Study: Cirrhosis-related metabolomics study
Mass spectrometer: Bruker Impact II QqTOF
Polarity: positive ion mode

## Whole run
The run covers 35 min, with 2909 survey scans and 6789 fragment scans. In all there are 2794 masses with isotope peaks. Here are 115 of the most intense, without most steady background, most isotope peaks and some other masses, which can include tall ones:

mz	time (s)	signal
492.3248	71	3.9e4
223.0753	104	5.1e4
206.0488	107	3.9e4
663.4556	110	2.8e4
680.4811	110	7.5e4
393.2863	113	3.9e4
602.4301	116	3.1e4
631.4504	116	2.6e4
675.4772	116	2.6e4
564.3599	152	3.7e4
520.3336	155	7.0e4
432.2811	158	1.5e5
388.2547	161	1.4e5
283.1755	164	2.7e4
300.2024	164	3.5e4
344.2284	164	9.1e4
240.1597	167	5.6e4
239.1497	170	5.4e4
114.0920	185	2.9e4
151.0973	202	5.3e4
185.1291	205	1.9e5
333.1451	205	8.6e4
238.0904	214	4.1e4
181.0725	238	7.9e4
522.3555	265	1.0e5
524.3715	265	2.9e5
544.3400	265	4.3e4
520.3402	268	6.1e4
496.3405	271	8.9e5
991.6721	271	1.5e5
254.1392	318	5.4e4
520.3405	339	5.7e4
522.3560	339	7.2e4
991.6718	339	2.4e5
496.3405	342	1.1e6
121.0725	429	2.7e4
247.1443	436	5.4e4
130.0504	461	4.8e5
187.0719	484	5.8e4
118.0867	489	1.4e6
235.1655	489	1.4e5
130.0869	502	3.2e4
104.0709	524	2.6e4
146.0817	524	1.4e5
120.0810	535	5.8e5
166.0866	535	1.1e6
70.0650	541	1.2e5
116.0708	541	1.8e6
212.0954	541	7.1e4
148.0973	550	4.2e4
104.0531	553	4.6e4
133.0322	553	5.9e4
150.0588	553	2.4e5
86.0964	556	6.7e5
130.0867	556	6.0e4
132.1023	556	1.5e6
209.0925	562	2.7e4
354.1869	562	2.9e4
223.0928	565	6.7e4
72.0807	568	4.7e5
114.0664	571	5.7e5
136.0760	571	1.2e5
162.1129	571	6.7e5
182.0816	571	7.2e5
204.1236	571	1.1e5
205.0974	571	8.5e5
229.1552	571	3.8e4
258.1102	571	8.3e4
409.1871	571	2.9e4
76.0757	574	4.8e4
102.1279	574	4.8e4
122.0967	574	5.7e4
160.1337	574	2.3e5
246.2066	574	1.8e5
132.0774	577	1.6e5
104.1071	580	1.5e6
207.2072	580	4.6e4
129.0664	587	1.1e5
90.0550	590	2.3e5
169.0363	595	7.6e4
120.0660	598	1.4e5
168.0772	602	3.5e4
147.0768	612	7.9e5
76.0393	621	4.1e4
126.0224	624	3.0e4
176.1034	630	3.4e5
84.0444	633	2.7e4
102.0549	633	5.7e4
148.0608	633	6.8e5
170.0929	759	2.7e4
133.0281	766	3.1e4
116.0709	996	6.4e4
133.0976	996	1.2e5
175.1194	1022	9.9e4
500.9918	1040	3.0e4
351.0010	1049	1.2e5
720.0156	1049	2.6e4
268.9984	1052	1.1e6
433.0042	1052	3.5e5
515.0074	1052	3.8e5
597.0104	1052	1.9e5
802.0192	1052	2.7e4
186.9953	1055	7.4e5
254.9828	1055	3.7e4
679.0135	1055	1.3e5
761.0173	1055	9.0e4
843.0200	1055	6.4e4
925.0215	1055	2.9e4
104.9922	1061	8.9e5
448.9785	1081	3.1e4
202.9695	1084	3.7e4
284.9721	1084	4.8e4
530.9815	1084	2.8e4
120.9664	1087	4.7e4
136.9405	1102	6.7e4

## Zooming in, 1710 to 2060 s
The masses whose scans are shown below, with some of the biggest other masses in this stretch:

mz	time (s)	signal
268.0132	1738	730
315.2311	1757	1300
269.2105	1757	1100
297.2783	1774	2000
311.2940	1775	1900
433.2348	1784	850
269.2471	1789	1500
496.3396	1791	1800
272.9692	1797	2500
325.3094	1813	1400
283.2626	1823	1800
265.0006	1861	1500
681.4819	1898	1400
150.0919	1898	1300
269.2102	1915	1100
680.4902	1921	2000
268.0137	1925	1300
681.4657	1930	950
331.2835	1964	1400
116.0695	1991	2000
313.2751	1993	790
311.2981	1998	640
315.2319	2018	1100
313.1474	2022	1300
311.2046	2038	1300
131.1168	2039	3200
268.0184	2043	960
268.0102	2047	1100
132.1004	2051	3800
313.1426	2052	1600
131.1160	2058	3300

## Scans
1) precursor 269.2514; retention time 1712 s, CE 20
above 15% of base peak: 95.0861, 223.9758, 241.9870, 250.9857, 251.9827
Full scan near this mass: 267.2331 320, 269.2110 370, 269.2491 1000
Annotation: Likely inorganic or metal-containing ion. Estimated probability 0.80.

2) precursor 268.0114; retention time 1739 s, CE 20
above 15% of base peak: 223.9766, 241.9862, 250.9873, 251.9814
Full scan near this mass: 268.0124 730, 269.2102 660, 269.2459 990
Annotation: Likely inorganic or metal-containing ion. Estimated probability 0.80.

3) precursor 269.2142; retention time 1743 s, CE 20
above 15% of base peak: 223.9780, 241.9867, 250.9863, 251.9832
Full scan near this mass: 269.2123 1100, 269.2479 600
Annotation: Likely inorganic or metal-containing ion. Estimated probability 0.80.

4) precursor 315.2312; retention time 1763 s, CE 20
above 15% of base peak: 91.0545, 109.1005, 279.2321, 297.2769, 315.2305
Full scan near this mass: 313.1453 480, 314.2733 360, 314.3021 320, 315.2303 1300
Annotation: Ion formula probably C21H31O2+. A better scan would help confirm this. Estimated probability 0.79.
Peak formulas, by exact mass: 91.0545 C7H7+; 109.1005 C8H13+; 315.2305 C21H31O2+ (precursor)

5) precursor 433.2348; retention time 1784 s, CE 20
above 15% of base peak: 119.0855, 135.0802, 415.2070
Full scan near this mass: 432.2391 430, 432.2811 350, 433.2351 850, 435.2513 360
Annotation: Likely the lipid LPA 16:0 (C19H39O7P, [M+Na]+). Another ion of the same compound would help confirm this. Estimated probability 0.72.
Peak formulas, by exact mass: 119.0855 C9H11+

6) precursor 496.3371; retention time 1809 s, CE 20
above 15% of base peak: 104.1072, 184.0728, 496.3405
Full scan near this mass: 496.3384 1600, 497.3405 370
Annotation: Composition C24H51NO7P+; not identified further. Estimated probability 1.00. Likely class: Glycerophospholipids.
Peak formulas, by exact mass: 104.1072 C5H14NO+; 184.0728 C5H15NO4P+; 496.3405 C24H51NO7P+ (precursor)

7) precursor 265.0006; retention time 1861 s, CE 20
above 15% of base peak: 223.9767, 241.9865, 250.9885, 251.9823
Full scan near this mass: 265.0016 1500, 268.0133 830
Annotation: Likely inorganic or metal-containing ion. Estimated probability 0.80.

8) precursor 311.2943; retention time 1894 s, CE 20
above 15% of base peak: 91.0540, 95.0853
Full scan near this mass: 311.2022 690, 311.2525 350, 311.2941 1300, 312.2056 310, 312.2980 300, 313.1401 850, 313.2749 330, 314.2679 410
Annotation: Ion formula probably C20H39O2+. Estimated probability 0.68.
Peak formulas, by exact mass: 91.0540 C7H7+; 95.0853 C7H11+
Structure candidates for C20H38O2 [M+H]+, most likely first: oleyl acetate, CCCCCCCCC=CCCCCCCCCOC(C)=O: 0.07; 2-[(9Z,12Z)-octadeca-9,12-dienoxy]ethanol, CCCCCC=CCC=CCCCCCCCCOCCO: 0.04; 16,16-diethoxyhexadec-7-yne, CCCCCCC#CCCCCCCCC(OCC)OCC: 0.04; other: 0.85

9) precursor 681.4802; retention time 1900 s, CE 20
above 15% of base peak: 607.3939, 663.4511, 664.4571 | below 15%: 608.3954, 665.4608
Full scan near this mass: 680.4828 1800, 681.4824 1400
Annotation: Formula candidates: C36H65N4O8+ 0.26; C48H61N2O+ 0.12. Neutral losses: NH3 to 664.4571.

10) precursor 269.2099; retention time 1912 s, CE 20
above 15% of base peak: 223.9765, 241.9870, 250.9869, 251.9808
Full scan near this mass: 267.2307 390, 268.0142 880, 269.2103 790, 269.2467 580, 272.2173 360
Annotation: Likely inorganic or metal-containing ion. Estimated probability 0.80.

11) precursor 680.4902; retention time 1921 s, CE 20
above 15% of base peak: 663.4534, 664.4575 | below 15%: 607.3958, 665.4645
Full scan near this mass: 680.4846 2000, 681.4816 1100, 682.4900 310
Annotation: Ion formula probably C42H67NO4P+. Estimated probability 0.67.
Peak formulas, by exact mass: 607.3958 C38H56O4P+ (C4H11N lost); 663.4534 C42H64O4P+ (NH3 lost); 664.4575 C41H63NO4P+ (CH4 lost)

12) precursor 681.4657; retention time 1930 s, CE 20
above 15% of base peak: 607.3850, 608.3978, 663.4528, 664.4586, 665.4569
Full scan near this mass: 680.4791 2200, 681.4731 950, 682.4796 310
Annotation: Formula candidates: C38H65O10+ 0.24. Neutral losses: H2O to 663.4528.

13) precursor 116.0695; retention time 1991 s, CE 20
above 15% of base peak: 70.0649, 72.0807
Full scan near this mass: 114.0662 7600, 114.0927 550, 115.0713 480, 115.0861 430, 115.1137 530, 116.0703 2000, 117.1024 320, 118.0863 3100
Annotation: C5H10NO2+; most likely C5H9NO2 as [M+H]+. No structure assigned. Estimated probability 0.95.
Peak formulas, by exact mass: 70.0649 C4H8N+ (CH2O2 lost); 72.0807 C4H10N+ (CO2 lost)
Structure candidates for C5H9NO2 [M+H]+, most likely first: Proline, O=C(O)C1CCCN1: 0.15; 3,5-dimethyl-1,3-oxazolidin-2-one, CC1CN(C)C(=O)O1: 0.05; other: 0.80

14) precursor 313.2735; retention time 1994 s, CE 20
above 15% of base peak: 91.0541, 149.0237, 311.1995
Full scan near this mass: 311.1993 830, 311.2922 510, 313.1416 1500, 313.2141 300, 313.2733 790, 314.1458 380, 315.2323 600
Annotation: Ion formula probably C19H37O3+. Estimated probability 0.51. The spectrum may be mixed.
Peak formulas, by exact mass: 91.0541 C7H7+

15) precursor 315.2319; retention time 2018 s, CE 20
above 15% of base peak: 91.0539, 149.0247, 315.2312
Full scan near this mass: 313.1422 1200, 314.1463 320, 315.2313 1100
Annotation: Ion formula probably C21H31O2+. A better scan would help confirm this. Estimated probability 0.79.
Peak formulas, by exact mass: 91.0539 C7H7+; 315.2312 C21H31O2+ (precursor)

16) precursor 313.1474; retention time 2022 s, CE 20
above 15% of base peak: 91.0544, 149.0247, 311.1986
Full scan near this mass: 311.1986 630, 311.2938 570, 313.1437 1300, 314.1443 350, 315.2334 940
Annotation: [M+H]+ of C19H20O4; a weak lead is Benzyl butyl phthalate, CCCCOC(=O)c1ccccc1C(=O)OCc1ccccc1 or something close to it. Estimated probability 0.58. Likely class: Benzene and substituted derivatives.
Peak formulas, by exact mass: 91.0544 C7H7+; 149.0247 C8H5O3+

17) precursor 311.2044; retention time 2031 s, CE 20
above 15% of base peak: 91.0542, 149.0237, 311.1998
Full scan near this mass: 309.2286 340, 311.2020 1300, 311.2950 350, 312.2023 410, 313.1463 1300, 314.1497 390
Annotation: Composition C21H27O2+; not identified further. A better scan would help confirm this. Estimated probability 0.94.
Peak formulas, by exact mass: 91.0542 C7H7+; 311.1998 C21H27O2+ (precursor)

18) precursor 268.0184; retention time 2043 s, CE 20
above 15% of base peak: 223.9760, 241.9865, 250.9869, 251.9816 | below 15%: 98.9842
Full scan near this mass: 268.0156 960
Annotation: Likely inorganic or metal-containing ion. Estimated probability 0.80.

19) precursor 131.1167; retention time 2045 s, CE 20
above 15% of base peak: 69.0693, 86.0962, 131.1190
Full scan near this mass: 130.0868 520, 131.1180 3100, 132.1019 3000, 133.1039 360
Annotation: C6H15N2O+; most likely C6H14N2O as [M+H]+. No structure assigned. A better scan would help confirm this. Estimated probability 0.83.
Peak formulas, by exact mass: 69.0693 C5H9+ (CH6N2O lost); 86.0962 C5H12N+ (CH3NO lost); 131.1190 C6H15N2O+ (precursor)

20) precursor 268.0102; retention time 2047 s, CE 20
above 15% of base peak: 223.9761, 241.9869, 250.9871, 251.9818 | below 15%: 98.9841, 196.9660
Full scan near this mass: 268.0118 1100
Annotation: Likely inorganic or metal-containing ion. Estimated probability 0.80.

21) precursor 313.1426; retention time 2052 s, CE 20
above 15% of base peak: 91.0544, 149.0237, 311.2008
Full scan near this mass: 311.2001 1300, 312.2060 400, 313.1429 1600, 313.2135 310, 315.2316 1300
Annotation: [M+H]+ of C19H20O4; a weak lead is Benzyl butyl phthalate, CCCCOC(=O)c1ccccc1C(=O)OCc1ccccc1 or something close to it. Estimated probability 0.58. Likely class: Benzene and substituted derivatives.
Peak formulas, by exact mass: 91.0544 C7H7+; 149.0237 C8H5O3+

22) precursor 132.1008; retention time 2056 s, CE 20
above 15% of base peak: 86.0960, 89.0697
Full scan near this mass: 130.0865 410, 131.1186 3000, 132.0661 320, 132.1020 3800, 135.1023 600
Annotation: C6H14NO2+; most likely C6H13NO2 as [M+H]+. No structure assigned. Estimated probability 0.99. Likely class: Carboxylic acids and derivatives.
Peak formulas, by exact mass: 86.0960 C5H12N+ (CH2O2 lost)
Structure candidates for C6H13NO2 [M+H]+, most likely first: Leucine, CC(C)CC(N)C(=O)O: 0.13; Isoleucine, CCC(C)C(N)C(=O)O: 0.07; other: 0.80

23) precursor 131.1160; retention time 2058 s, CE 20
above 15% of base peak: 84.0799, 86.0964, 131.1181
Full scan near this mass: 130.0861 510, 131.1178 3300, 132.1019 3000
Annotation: C6H15N2O+; most likely C6H14N2O as [M+H]+. No structure assigned. Estimated probability 0.87. Likely class: Carboxylic acids and derivatives.
Peak formulas, by exact mass: 84.0799 C5H10N+ (CH5NO lost); 86.0964 C5H12N+ (CH3NO lost); 131.1181 C6H15N2O+ (precursor)
Structure candidates for C6H14N2O [M+H]+, most likely first: 2-(ethylamino)butanamide, CCNC(CC)C(N)=O: 0.05; 2-[ethyl(methyl)amino]propanamide, CCN(C)C(C)C(N)=O: 0.05; isoleucinamide, CCC(C)C(N)C(N)=O: 0.05; CC(C)CC(N)C(N)=O: 0.05; other: 0.80

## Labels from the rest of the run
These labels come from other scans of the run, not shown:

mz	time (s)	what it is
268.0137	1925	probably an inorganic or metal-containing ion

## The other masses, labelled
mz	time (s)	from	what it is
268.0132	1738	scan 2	probably an inorganic or metal-containing ion
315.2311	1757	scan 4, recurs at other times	tentatively C21H31O2+ (perhaps background, or a peak's tail)
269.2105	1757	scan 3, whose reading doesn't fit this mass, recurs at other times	no label (perhaps background, or a peak's tail)
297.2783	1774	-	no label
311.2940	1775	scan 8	tentatively C20H39O2+
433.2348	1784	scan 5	likely LPA 16:0, C19H39O7P [M+Na]+
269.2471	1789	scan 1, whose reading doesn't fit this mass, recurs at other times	no label (perhaps background, or a peak's tail)
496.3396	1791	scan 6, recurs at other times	C24H51NO7P+ (perhaps background, or a peak's tail)
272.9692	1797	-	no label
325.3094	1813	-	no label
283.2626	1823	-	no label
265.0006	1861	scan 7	probably an inorganic or metal-containing ion
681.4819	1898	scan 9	no label
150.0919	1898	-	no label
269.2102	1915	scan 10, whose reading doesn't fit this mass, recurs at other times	no label (perhaps background, or a peak's tail)
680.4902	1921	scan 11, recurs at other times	tentatively C42H67NO4P+ (perhaps background, or a peak's tail)
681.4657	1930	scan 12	no label
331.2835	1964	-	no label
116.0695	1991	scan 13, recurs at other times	probably C5H9NO2 [M+H]+ (perhaps background, or a peak's tail)
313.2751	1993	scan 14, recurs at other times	tentatively C19H37O3+ (the spectrum may be mixed) (perhaps background, or a peak's tail)
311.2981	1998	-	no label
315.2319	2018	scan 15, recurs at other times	tentatively C21H31O2+ (perhaps background, or a peak's tail)
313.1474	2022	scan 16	tentatively Benzyl butyl phthalate or an isomer, C19H20O4 [M+H]+, usually a lab contaminant
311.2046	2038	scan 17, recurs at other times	probably C21H27O2+ (perhaps background, or a peak's tail)
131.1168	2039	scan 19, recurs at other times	probably C6H14N2O [M+H]+ (perhaps background, or a peak's tail)
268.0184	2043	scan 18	probably an inorganic or metal-containing ion
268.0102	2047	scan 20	probably an inorganic or metal-containing ion
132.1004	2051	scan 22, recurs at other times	probably C6H13NO2 [M+H]+ (perhaps background, or a peak's tail)
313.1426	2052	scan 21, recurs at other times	tentatively Benzyl butyl phthalate or an isomer, C19H20O4 [M+H]+, usually a lab contaminant (perhaps background, or a peak's tail)
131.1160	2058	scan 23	probably C6H14N2O [M+H]+